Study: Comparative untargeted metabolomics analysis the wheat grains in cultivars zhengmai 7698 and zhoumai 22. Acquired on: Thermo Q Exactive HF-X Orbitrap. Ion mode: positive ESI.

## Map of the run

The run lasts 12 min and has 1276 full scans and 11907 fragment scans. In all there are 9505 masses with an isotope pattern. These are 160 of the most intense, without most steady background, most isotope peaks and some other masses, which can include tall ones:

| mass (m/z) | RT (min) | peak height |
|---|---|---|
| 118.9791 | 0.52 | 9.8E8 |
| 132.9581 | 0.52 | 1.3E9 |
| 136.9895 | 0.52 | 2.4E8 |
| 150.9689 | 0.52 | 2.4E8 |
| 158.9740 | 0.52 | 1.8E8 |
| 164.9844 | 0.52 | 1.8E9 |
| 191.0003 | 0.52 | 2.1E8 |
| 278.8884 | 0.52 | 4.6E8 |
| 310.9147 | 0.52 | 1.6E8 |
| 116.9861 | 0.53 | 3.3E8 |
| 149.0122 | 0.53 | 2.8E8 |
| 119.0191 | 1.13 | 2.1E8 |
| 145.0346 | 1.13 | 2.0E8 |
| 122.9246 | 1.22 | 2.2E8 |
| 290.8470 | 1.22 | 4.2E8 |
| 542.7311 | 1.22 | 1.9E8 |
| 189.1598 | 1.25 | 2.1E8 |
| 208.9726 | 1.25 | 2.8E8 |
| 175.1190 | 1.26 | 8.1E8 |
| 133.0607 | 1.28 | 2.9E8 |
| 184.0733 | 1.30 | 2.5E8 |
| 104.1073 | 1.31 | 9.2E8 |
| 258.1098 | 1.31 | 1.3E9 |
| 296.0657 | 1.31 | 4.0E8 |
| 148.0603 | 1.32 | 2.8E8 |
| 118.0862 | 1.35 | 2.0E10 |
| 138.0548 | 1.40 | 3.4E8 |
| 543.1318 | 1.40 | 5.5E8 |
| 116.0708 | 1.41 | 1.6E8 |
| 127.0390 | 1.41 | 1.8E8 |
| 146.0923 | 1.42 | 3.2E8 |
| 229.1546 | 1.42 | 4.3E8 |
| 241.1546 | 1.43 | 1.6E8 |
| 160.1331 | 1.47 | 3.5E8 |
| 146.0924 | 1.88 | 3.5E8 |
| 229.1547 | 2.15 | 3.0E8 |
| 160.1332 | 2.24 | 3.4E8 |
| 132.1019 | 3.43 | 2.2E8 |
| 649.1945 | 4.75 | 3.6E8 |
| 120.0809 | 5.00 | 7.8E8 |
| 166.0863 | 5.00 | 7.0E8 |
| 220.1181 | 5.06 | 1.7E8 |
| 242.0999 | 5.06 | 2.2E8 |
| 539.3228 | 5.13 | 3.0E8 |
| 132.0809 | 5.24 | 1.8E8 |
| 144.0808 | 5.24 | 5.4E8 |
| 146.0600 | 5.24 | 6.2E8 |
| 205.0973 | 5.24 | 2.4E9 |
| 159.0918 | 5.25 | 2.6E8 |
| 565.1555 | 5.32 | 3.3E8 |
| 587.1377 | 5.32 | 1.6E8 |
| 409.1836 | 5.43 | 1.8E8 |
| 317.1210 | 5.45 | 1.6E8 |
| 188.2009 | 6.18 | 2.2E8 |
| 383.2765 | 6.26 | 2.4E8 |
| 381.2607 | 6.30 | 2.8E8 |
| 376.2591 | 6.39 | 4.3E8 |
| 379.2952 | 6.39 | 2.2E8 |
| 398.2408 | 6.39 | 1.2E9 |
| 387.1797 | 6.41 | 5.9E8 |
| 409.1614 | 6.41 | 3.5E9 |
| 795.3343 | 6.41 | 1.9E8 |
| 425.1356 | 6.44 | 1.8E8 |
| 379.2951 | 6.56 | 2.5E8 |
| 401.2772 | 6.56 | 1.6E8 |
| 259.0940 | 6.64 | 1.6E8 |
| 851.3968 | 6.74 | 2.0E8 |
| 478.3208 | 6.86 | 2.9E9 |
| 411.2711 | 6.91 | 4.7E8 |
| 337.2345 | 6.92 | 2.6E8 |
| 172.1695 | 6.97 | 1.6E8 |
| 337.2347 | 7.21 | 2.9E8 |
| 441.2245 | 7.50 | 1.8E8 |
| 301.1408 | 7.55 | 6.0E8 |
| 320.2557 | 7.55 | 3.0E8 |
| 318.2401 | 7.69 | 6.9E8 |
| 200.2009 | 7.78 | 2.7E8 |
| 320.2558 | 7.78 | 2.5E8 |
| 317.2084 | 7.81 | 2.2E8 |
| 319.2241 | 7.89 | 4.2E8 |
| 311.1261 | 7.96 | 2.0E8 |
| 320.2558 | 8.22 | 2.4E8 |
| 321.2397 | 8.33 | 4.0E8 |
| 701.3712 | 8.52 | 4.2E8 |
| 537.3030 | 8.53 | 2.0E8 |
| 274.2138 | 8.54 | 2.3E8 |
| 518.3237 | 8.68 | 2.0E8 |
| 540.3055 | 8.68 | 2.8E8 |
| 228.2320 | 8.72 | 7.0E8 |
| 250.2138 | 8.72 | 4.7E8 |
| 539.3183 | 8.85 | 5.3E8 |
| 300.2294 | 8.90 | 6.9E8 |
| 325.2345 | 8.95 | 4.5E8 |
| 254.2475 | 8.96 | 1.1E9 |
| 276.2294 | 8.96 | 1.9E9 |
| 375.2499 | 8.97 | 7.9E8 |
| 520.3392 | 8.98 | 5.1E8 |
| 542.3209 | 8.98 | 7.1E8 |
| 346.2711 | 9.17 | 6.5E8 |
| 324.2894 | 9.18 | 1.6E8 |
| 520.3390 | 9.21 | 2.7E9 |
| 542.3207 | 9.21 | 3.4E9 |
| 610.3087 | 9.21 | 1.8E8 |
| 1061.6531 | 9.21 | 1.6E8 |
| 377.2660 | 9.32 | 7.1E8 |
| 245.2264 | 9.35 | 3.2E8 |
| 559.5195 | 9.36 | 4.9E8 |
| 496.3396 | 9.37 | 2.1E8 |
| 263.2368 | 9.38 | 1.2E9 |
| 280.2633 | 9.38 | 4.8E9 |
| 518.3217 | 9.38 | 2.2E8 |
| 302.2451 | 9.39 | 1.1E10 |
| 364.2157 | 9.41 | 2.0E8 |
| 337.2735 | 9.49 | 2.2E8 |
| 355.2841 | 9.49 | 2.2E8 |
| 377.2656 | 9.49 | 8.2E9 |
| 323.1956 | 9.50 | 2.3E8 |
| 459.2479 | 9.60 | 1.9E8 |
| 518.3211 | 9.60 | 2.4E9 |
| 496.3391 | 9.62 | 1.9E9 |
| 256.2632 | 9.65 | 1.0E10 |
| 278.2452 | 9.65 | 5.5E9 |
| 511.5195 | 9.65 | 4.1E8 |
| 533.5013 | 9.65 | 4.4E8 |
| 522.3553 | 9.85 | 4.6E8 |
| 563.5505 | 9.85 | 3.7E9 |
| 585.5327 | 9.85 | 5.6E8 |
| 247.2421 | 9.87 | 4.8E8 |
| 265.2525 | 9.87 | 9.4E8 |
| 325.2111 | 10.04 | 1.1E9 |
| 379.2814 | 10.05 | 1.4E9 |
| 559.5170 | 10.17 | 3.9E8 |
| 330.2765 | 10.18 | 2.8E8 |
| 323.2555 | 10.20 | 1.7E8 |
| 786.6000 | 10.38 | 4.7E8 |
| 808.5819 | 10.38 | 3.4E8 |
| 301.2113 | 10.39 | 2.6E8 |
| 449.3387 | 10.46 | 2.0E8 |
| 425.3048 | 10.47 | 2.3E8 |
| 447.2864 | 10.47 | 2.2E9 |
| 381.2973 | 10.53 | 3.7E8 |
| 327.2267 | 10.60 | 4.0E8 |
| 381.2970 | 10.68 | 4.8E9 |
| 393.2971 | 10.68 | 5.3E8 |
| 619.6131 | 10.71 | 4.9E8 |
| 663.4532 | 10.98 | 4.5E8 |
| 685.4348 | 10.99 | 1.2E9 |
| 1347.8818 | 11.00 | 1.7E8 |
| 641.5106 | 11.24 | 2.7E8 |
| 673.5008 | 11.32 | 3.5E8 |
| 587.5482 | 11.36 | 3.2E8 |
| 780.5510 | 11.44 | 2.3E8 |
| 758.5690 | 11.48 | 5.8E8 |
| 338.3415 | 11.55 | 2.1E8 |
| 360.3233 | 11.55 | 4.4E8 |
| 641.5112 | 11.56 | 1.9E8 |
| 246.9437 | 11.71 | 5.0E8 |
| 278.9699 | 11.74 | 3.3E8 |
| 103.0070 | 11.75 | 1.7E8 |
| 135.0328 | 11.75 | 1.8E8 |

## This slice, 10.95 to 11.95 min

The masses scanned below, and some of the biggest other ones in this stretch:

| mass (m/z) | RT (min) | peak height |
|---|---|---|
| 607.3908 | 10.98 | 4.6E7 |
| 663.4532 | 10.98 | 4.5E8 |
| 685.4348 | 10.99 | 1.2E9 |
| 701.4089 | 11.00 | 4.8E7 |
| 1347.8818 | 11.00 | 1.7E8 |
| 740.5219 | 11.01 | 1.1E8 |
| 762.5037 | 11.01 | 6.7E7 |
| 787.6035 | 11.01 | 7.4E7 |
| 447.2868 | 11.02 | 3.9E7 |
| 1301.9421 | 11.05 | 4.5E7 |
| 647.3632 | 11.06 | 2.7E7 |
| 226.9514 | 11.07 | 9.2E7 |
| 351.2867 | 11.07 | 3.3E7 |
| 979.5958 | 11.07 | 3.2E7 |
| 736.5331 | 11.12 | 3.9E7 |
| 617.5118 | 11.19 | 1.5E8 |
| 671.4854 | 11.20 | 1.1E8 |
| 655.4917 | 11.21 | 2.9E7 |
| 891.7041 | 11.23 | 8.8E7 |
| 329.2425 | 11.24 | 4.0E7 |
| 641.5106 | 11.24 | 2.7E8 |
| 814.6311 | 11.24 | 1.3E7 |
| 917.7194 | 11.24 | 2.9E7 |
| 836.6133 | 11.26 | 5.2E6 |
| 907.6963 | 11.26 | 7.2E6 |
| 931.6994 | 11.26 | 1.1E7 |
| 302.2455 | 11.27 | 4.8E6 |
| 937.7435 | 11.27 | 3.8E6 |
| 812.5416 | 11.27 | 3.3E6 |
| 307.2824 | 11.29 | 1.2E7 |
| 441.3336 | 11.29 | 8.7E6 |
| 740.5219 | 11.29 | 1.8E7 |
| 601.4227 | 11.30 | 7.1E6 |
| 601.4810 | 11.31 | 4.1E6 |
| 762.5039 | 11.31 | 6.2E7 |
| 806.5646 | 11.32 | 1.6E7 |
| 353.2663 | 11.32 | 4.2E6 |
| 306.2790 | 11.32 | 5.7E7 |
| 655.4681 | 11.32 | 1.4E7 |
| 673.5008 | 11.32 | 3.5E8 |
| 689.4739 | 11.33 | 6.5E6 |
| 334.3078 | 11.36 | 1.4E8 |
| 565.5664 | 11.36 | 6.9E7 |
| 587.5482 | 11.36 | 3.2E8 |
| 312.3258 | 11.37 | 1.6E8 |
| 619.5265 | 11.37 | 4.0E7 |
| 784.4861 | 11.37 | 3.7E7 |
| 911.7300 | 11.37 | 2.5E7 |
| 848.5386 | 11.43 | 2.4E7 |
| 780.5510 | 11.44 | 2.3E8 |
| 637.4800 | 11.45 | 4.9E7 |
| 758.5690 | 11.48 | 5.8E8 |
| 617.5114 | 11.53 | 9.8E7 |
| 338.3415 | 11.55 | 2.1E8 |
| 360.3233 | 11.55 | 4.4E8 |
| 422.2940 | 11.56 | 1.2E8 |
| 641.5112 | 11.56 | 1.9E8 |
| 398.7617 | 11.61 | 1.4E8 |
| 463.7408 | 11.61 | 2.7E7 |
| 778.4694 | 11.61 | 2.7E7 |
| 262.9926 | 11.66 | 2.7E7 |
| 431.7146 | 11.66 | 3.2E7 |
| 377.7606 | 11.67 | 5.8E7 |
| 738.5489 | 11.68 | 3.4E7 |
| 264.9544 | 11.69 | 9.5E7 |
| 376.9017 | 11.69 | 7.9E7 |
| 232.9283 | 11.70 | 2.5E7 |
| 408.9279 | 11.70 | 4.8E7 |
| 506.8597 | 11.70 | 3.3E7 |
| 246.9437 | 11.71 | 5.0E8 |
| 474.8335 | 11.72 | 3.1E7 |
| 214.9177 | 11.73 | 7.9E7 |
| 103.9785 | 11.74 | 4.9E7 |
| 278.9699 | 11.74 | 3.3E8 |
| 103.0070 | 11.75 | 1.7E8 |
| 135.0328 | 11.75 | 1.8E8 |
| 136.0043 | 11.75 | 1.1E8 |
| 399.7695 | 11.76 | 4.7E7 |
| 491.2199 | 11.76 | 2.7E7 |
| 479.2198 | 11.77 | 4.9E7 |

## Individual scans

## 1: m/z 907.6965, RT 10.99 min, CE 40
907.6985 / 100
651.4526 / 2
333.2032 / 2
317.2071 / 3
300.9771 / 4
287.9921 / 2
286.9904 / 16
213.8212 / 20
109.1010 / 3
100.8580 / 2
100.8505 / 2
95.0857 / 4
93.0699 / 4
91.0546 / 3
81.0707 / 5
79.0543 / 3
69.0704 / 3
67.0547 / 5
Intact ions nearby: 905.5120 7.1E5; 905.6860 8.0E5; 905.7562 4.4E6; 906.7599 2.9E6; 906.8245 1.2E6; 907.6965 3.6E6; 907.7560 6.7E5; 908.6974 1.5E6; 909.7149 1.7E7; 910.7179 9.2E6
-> Small ions: 95.0857 C7H11+, 93.0699 C7H9+, 81.0707 C6H9+, 79.0543 C6H7+, 67.0547 C5H7+.

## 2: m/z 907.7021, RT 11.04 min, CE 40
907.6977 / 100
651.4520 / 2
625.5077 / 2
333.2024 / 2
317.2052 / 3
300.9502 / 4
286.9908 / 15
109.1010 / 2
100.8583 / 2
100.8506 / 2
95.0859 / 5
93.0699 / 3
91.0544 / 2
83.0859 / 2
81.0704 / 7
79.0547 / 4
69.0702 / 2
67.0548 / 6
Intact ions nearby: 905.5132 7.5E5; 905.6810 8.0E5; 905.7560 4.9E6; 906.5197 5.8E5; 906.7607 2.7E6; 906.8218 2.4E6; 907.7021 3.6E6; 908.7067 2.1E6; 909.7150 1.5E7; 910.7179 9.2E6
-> Small ions: 95.0859 C7H11+, 93.0699 C7H9+, 81.0704 C6H9+, 79.0547 C6H7+, 67.0548 C5H7+.

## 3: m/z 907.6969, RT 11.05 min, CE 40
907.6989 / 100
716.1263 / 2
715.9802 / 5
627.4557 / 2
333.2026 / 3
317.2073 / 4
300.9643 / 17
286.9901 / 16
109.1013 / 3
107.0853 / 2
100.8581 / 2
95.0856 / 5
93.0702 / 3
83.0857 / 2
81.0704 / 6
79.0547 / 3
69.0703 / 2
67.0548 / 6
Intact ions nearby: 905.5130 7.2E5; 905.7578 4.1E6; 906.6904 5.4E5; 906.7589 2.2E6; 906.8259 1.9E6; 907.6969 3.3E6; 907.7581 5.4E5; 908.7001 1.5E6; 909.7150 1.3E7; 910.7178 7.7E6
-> Small ions: 109.1013 C8H13+, 95.0856 C7H11+, 93.0702 C7H9+, 81.0704 C6H9+, 67.0548 C5H7+.

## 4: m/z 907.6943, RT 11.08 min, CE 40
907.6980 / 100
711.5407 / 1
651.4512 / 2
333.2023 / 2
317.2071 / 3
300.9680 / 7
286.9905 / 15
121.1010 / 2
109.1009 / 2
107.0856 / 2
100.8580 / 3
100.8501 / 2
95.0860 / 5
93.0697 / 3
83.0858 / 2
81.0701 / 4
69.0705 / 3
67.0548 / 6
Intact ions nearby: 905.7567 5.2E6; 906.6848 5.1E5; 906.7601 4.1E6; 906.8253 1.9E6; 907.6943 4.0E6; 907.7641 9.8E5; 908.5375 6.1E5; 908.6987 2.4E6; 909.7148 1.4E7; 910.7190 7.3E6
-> Small ions: 95.0860 C7H11+, 93.0697 C7H9+, 81.0701 C6H9+, 69.0705 C5H9+, 67.0548 C5H7+.

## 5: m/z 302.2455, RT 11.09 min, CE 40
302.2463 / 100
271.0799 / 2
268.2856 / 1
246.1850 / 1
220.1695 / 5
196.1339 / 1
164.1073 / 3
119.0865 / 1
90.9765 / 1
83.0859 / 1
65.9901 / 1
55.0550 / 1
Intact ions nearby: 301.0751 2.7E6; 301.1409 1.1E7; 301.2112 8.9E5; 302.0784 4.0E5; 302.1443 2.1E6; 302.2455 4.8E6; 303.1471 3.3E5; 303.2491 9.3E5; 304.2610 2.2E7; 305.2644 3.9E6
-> The ion is C18H33NNaO+. This ion alone may not settle the call.

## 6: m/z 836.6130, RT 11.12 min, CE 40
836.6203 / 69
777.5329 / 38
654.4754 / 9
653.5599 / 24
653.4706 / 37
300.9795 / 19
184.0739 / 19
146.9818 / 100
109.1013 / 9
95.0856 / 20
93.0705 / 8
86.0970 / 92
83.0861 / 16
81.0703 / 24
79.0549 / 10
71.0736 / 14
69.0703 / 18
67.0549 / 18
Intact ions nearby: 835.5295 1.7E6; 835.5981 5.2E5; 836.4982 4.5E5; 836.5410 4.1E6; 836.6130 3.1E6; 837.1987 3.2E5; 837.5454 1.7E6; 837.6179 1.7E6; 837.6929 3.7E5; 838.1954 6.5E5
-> [M+Na]+ of PC 38:2, C46H88NO8P. This ion alone may not settle the call.

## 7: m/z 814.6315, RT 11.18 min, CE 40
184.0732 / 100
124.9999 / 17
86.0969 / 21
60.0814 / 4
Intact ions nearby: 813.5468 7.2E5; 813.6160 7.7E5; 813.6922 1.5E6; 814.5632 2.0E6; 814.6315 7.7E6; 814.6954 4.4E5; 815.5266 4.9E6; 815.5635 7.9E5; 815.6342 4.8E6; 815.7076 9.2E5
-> Elutes with scan 6, and together they fit one molecule, C46H88NO8P, as [M+Na]+ there and [M+H]+ here. Assigned product ions: 184.0732 C5H15NO4P+, 124.9999 C2H6O4P+, 86.0969 C5H12N+. phosphatidylcholine; PC 38:2; C46H88NO8P; [M+H]+.

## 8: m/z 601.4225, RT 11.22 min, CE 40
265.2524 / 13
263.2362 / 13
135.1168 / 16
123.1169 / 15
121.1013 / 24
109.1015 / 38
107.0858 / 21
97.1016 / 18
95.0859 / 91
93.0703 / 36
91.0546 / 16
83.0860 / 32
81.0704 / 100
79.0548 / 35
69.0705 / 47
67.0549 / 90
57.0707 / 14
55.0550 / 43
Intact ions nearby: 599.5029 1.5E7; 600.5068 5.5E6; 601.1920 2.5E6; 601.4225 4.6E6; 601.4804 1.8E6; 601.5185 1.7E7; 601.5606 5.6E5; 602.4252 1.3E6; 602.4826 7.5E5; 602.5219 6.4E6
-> Small ions: 95.0859 C7H11+, 81.0704 C6H9+, 69.0705 C5H9+, 67.0549 C5H7+, 55.0550 C4H7+. Candidate ion formulas, none certain: C35H57N2O6+ 0.19; C40H57O4+ 0.12; C38H58NaO4+ 0.09. The spectrum may be mixed.

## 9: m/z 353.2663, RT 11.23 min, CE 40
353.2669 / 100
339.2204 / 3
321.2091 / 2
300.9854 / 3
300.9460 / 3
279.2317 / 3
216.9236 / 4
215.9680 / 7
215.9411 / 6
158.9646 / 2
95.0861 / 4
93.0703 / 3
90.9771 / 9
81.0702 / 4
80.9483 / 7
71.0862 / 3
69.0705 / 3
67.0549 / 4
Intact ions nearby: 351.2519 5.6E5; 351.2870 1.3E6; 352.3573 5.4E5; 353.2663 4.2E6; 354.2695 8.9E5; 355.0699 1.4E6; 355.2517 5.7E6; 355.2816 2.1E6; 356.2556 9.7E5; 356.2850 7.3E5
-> Tentative composition C19H38NaO4+. This scan alone may not settle the call.

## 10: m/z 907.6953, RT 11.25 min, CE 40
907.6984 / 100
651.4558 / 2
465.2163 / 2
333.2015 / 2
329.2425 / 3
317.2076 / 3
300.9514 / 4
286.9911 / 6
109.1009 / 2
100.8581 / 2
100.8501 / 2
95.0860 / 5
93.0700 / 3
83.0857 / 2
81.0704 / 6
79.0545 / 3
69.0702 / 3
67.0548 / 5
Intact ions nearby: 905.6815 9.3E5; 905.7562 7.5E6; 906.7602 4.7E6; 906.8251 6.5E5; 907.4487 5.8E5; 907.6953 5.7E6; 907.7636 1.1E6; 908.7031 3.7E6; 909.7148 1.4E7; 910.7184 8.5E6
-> Small ions: 95.0860 C7H11+, 93.0700 C7H9+, 81.0704 C6H9+, 69.0702 C5H9+, 67.0548 C5H7+.

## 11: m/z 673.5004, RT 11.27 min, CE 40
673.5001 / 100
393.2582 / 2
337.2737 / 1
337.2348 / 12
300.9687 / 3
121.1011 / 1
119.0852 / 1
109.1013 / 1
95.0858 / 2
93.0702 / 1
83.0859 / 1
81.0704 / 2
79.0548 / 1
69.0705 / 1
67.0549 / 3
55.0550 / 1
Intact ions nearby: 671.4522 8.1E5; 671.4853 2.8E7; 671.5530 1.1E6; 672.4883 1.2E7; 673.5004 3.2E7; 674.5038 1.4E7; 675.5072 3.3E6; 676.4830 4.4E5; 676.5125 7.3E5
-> Peaks explained: 337.2348 C18H34NaO4+, 95.0858 C7H11+, 81.0704 C6H9+, 69.0705 C5H9+, 67.0549 C5H7+, 55.0550 C4H7+. Tentative composition C39H70NaO7+.

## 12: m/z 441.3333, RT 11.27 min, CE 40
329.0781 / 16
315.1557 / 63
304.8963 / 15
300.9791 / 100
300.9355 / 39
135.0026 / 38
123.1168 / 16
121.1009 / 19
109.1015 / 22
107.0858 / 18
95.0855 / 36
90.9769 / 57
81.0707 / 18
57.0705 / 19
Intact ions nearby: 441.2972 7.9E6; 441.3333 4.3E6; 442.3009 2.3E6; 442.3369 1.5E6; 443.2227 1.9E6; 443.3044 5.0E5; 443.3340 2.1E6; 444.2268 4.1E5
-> The ion is C27H46NaO3+. This ion alone may not settle the call. The spectrum may be mixed.

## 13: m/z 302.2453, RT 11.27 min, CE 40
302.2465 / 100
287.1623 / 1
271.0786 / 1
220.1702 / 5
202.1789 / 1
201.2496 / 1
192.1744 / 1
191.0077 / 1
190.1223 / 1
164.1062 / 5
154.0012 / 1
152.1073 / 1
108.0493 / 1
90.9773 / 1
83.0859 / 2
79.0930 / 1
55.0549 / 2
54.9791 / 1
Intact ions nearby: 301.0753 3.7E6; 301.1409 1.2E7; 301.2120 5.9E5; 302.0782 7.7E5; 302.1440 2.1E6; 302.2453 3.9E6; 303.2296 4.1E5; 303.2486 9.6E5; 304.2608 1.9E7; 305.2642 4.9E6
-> The ion is C18H33NNaO+. This ion alone may not settle the call.

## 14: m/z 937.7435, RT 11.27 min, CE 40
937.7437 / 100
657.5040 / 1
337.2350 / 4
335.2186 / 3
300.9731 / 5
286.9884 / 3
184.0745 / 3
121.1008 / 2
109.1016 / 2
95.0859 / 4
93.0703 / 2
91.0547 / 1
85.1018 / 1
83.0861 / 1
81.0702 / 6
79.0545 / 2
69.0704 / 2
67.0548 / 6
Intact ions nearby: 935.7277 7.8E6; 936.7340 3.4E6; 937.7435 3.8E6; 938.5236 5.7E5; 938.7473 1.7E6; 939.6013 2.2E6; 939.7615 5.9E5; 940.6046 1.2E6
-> Small ions: 95.0859 C7H11+, 93.0703 C7H9+, 81.0702 C6H9+, 79.0545 C6H7+, 67.0548 C5H7+.

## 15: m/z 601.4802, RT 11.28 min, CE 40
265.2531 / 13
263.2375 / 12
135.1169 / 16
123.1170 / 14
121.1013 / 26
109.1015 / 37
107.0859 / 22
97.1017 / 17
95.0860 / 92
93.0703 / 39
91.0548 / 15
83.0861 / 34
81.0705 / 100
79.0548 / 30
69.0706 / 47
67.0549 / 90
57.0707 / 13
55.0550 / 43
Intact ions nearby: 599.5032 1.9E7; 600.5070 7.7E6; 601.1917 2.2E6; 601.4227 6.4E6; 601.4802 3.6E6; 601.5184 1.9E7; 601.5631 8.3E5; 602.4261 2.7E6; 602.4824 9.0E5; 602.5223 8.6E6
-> Peaks explained: 95.0860 C7H11+, 81.0705 C6H9+. Tentative composition C36H66NaO5+. The spectrum may be mixed.

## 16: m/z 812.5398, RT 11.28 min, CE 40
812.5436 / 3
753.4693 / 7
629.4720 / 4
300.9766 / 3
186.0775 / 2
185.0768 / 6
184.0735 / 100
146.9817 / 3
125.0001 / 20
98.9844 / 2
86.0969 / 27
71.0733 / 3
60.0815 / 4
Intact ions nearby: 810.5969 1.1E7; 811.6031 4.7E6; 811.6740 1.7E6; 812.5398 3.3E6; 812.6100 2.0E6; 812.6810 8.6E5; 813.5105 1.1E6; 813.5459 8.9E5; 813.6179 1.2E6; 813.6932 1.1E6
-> Fragment formulas: 753.4693 C41H70O10P+, 184.0735 C5H15NO4P+, 125.0001 C2H6O4P+, 86.0969 C5H12N+. Likely formula C44H78NO10P ([M+H]+, ion C44H79NO10P+).

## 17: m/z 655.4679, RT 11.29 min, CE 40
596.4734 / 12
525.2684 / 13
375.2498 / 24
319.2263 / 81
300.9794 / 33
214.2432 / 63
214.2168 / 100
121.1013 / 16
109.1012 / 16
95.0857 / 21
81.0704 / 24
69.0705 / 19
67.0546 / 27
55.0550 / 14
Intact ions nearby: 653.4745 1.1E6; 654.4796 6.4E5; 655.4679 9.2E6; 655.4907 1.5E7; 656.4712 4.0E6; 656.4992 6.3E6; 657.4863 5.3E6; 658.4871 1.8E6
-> Small ions: 121.1013 C9H13+, 95.0857 C7H11+, 81.0704 C6H9+, 69.0705 C5H9+, 67.0546 C5H7+. The spectrum may be mixed.

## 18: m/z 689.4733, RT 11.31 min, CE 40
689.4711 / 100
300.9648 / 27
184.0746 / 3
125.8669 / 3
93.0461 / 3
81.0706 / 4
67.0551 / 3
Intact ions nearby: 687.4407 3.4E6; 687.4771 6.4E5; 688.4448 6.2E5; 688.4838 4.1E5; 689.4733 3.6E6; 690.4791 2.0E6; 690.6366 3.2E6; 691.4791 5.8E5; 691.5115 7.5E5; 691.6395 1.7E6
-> Small ions: 81.0706 C6H9+, 67.0551 C5H7+.

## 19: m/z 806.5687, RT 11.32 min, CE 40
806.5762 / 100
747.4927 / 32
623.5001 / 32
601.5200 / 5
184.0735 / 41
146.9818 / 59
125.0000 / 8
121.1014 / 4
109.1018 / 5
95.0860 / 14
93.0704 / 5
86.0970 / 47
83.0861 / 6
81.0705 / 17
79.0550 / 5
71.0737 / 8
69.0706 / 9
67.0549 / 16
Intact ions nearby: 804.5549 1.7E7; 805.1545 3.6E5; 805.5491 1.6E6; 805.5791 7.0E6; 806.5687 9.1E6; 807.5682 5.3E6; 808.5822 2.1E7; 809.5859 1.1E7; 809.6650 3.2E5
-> Small ions: 95.0860 C7H11+, 86.0970 C5H12N+, 81.0705 C6H9+, 69.0706 C5H9+, 67.0549 C5H7+. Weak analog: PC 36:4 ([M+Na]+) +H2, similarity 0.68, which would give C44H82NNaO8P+.

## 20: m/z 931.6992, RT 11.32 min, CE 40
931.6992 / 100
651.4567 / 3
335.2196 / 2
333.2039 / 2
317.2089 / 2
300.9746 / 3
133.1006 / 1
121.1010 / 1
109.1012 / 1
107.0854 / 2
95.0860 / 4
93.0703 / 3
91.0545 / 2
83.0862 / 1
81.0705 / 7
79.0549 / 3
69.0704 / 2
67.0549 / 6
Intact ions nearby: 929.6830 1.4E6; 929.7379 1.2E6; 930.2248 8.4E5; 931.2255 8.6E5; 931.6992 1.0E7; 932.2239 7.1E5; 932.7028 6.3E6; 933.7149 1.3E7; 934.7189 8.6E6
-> Tentative composition C57H96NaO8+.

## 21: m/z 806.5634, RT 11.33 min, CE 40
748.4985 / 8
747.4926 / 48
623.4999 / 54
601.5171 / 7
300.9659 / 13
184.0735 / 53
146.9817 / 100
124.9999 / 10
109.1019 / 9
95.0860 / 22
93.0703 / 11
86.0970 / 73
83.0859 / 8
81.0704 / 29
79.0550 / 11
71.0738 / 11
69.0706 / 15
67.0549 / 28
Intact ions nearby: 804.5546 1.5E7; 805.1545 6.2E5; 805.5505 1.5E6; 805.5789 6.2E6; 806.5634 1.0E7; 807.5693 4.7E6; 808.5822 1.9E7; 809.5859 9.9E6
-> Mass differences fit C3H9N to 747.4926. Assigned ions: 747.4926 C41H73NaO8P+, 146.9817 C2H5NaO4P+, 95.0860 C7H11+, 86.0970 C5H12N+, 81.0704 C6H9+, 67.0549 C5H7+. Likely formula C44H82NO8P ([M+Na]+, ion C44H82NNaO8P+). Class: Glycerophospholipids.

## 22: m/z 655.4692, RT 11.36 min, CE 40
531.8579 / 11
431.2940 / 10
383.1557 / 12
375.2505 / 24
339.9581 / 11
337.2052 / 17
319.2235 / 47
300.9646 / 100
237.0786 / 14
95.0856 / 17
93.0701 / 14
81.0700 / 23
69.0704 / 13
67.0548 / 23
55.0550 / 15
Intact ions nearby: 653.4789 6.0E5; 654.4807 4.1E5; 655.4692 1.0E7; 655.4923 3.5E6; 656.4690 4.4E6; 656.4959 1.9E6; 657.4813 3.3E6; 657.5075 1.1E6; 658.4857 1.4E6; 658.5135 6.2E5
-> Tentative composition C39H68KO5+. This ion alone may not settle the call.

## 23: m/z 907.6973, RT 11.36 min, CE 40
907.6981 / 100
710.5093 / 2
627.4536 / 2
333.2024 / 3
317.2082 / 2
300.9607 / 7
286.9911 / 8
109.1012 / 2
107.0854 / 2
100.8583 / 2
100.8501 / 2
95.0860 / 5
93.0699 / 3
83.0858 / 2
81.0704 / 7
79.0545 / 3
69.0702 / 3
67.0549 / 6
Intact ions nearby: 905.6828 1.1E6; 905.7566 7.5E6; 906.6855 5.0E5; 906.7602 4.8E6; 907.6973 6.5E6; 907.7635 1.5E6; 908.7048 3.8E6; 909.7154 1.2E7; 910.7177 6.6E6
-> Tentative composition C55H96NaO8+. This scan alone may not settle the call.

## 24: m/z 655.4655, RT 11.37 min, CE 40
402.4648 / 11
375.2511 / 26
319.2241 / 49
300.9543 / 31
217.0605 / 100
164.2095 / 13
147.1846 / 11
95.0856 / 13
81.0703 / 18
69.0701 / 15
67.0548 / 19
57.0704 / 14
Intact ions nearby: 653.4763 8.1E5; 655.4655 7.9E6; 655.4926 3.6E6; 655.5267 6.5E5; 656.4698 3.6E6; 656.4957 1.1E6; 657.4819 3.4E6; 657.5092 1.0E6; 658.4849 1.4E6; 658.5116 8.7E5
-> Small ions: 95.0856 C7H11+, 81.0703 C6H9+, 69.0701 C5H9+, 67.0548 C5H7+, 57.0704 C4H9+.

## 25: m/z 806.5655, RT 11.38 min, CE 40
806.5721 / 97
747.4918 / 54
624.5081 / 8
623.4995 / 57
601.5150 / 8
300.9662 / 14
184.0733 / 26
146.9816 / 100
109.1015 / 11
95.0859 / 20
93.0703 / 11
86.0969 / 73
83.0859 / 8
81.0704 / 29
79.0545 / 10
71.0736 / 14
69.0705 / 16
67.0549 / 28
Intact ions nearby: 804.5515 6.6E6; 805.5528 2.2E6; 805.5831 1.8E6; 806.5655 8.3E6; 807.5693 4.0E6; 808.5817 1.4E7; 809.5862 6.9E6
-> Mass differences fit C3H9N to 747.4918. Fragments: 146.9816 C2H5NaO4P+, 86.0969 C5H12N+, 81.0704 C6H9+, 67.0549 C5H7+. Likely formula C44H82NO8P ([M+Na]+, ion C44H82NNaO8P+). Class: Glycerophospholipids.

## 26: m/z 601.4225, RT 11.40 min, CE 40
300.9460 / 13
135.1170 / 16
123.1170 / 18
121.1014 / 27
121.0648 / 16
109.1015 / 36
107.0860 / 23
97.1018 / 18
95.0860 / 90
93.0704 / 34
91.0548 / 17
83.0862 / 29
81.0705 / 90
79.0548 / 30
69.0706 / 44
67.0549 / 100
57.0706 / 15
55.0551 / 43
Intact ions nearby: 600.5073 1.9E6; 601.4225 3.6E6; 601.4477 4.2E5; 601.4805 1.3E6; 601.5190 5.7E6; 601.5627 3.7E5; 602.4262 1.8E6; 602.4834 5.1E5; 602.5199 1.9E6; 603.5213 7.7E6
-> Small ions: 95.0860 C7H11+, 81.0705 C6H9+, 69.0706 C5H9+, 67.0549 C5H7+, 55.0551 C4H7+. Candidate ion formulas, none certain: C33H62O7P+ 0.60; C35H57N2O6+ 0.12; C40H57O4+ 0.12. If right, neutral C33H61O7P, [M+H]+. The spectrum may be mixed.

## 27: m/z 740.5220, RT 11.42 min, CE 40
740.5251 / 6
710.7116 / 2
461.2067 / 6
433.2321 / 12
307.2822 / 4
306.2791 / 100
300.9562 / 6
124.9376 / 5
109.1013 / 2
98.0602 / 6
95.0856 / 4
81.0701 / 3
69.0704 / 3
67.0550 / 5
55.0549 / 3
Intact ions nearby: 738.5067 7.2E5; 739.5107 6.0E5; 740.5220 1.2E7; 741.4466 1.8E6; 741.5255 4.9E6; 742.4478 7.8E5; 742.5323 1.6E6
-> Fragment formulas: 306.2791 C20H36NO+, 98.0602 C5H8NO+, 67.0550 C5H7+. Tentatively LNAPE 18:2/N-18:2, CCCCCC=CCC=CCCCCCCCC(=O)NCCOP(=O)(O)OCC(O)COC(=O)CCCCCCCC=CCC=CCCCCC or a related isomer (C41H74NO8P, [M+H]+).

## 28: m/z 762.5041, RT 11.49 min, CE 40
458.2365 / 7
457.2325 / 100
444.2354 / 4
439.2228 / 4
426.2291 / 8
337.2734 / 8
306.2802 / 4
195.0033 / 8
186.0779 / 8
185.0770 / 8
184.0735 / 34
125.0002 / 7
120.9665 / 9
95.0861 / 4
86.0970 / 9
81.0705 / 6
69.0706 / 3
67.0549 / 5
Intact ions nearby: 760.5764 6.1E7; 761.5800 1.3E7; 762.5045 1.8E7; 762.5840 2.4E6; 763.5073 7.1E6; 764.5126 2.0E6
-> Appears at about the same time as scan 27, and together they fit one molecule, C41H74NO8P, as [M+H]+ there and [M+Na]+ here. That would make the ion C41H74NNaO8P+.

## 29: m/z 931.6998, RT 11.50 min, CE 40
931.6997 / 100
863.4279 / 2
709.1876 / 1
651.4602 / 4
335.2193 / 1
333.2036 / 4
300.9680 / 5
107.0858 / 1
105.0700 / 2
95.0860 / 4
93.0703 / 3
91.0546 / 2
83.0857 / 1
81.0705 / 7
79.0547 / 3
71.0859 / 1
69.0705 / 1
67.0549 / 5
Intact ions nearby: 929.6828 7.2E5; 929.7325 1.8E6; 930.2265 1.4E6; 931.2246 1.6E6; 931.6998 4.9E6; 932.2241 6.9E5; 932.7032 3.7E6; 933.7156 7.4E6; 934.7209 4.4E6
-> Peaks explained: 651.4602 C39H64NaO6+, 333.2036 C18H30NaO4+, 95.0860 C7H11+, 93.0703 C7H9+, 81.0705 C6H9+, 67.0549 C5H7+. Tentative composition C57H96NaO8+.

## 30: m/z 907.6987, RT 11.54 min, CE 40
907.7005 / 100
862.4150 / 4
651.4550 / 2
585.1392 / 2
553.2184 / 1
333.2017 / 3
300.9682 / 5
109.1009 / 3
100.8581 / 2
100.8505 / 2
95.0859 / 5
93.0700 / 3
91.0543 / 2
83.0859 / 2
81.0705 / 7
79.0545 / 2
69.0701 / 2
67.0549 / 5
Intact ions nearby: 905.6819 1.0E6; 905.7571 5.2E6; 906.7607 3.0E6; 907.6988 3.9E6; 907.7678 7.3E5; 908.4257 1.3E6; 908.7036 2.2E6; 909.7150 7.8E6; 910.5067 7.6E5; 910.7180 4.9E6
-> Fragment formulas: 81.0705 C6H9+, 67.0549 C5H7+. Tentative composition C55H96NaO8+.

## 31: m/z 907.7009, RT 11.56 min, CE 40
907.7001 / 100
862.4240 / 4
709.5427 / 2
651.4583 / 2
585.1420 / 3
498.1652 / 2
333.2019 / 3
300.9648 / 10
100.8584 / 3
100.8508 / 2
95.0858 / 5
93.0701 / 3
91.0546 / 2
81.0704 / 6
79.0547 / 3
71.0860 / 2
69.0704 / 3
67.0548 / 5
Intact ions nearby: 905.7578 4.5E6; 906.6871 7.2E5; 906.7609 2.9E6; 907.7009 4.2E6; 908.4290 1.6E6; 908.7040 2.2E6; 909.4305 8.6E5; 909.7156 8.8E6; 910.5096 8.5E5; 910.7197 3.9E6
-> Small ions: 95.0858 C7H11+, 93.0701 C7H9+, 81.0704 C6H9+, 79.0547 C6H7+, 67.0548 C5H7+.

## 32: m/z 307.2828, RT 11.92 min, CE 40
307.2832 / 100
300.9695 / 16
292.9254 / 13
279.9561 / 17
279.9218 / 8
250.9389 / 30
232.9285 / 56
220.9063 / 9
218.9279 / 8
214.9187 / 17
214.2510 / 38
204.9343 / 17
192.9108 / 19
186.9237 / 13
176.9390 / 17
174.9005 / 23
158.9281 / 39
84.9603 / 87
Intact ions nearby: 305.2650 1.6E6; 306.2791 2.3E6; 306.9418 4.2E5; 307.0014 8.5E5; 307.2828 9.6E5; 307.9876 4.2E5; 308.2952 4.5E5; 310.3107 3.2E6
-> Unknown. The spectrum may be mixed.

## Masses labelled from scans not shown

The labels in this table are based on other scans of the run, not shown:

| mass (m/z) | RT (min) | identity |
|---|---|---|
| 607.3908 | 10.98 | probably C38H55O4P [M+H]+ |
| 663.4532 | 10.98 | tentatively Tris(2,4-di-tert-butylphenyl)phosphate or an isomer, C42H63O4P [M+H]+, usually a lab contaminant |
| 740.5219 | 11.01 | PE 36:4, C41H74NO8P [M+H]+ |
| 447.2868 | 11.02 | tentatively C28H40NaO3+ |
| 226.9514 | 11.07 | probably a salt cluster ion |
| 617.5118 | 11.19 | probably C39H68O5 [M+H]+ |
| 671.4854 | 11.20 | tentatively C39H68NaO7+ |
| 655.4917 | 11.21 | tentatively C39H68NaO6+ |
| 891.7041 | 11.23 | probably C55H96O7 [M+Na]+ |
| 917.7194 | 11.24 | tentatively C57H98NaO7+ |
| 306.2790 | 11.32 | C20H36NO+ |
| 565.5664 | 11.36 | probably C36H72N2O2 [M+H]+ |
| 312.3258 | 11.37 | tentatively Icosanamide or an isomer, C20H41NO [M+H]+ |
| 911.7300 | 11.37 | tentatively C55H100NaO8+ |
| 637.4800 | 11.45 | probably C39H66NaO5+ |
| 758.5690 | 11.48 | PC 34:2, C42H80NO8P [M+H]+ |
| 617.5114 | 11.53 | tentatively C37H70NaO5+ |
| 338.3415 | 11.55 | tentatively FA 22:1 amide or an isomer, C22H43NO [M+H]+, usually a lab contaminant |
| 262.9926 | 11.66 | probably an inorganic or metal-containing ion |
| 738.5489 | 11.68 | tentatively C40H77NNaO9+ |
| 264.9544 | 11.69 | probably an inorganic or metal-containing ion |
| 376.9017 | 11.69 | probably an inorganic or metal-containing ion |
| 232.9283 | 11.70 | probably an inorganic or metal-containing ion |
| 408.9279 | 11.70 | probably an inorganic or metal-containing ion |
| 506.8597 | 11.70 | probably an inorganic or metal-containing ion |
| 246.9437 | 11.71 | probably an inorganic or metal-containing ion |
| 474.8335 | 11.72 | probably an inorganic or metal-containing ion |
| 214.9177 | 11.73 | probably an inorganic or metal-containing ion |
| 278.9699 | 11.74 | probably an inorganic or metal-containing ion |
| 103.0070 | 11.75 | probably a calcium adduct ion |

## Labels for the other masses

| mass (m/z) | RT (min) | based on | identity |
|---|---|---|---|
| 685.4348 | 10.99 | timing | probably [M+Na]+ of the molecule that gives 663.4532 (tentatively Tris(2,4-di-tert-butylphenyl)phosphate or an isomer), usually a lab contaminant |
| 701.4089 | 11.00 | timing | probably [M+K]+ of the molecule that gives 663.4532 (tentatively Tris(2,4-di-tert-butylphenyl)phosphate or an isomer), usually a lab contaminant |
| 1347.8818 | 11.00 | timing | probably [2M+Na]+ of the molecule that gives 663.4532 (tentatively Tris(2,4-di-tert-butylphenyl)phosphate or an isomer), usually a lab contaminant |
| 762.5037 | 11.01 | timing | probably [M+Na]+ of the molecule that gives 740.5219 (PE 36:4) |
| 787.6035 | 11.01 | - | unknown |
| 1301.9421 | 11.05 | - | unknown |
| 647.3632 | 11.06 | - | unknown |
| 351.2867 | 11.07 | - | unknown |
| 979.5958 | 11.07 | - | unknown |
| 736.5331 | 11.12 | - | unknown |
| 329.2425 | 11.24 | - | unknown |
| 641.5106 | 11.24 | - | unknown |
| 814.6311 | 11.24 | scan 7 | PC 38:2, C46H88NO8P [M+H]+ |
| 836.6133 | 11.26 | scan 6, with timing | probably [M+Na]+ of the molecule that gives 814.6311 (PC 38:2) |
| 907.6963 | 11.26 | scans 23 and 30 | tentatively C55H96NaO8+ |
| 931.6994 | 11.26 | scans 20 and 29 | tentatively C57H96NaO8+ |
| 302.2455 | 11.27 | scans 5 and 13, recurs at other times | probably C18H33NNaO+ (perhaps background, or a peak's tail) |
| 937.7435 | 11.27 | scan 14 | unknown |
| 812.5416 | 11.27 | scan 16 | probably C44H78NO10P [M+H]+ |
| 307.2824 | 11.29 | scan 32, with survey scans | probably an isotope peak of 306.2790 |
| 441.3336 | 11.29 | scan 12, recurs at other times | probably C27H46NaO3+ (the spectrum may be mixed) (perhaps background, or a peak's tail) |
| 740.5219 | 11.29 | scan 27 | tentatively LNAPE 18:2/N-18:2 or an isomer, C41H74NO8P [M+H]+ |
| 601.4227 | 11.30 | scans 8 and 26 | unknown |
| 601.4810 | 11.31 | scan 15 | tentatively C36H66NaO5+ (the spectrum may be mixed) |
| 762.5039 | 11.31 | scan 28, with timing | probably [M+Na]+ of the molecule that gives 740.5219 (tentatively LNAPE 18:2/N-18:2 or an isomer) |
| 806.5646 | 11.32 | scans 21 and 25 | probably C44H82NO8P [M+Na]+ |
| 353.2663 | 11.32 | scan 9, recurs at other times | tentatively C19H38NaO4+ (perhaps background, or a peak's tail) |
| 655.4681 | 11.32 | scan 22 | tentatively C39H68KO5+ |
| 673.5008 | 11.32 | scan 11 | tentatively C39H70NaO7+ |
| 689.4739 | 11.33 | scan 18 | unknown |
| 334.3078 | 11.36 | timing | probably [M+Na]+ of the molecule that gives 312.3258 (tentatively Icosanamide or an isomer) |
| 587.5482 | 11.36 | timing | probably [M+Na]+ of the molecule that gives 565.5664 (C36H72N2O2) |
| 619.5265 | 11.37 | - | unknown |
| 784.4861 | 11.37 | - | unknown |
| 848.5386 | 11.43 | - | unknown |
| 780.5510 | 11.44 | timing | probably [M+Na]+ of the molecule that gives 758.5690 (PC 34:2) |
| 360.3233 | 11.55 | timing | probably [M+Na]+ of the molecule that gives 338.3415 (tentatively FA 22:1 amide or an isomer), usually a lab contaminant |
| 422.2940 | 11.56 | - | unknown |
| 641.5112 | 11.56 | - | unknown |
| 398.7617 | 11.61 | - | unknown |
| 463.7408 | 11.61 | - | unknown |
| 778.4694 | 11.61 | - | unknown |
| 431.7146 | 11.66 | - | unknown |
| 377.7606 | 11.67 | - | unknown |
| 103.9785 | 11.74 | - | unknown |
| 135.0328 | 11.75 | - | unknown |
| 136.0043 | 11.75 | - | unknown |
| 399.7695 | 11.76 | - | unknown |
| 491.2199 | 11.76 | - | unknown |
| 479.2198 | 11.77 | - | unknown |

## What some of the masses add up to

- At 10.98 min, 4 masses probably come from one molecule, tentatively Tris(2,4-di-tert-butylphenyl)phosphate or an isomer (C42H63O4P), usually a lab contaminant: 663.4532 [M+H]+, 685.4348 [M+Na]+, 701.4089 [M+K]+ and 1347.8818 [2M+Na]+.
- At 11.01 min, 2 masses probably come from one molecule, PE 36:4 (C41H74NO8P): 740.5219 [M+H]+ and 762.5037 [M+Na]+.
- At 11.24 min, 2 masses probably come from one molecule, PC 38:2 (C46H88NO8P): 814.6311 [M+H]+ and 836.6133 [M+Na]+.
- At 11.29 min, 2 masses probably come from one molecule, tentatively LNAPE 18:2/N-18:2 or an isomer (C41H74NO8P): 740.5219 [M+H]+ and 762.5039 [M+Na]+.
- At 11.36 min, 2 masses probably come from one molecule, C36H72N2O2: 565.5664 [M+H]+ and 587.5482 [M+Na]+.
- At 11.37 min, 2 masses probably come from one molecule, tentatively Icosanamide or an isomer (C20H41NO): 312.3258 [M+H]+ and 334.3078 [M+Na]+.
- At 11.48 min, 2 masses probably come from one molecule, PC 34:2 (C42H80NO8P): 758.5690 [M+H]+ and 780.5510 [M+Na]+.
- At 11.55 min, 2 masses probably come from one molecule, tentatively FA 22:1 amide or an isomer (C22H43NO), usually a lab contaminant: 338.3415 [M+H]+ and 360.3233 [M+Na]+.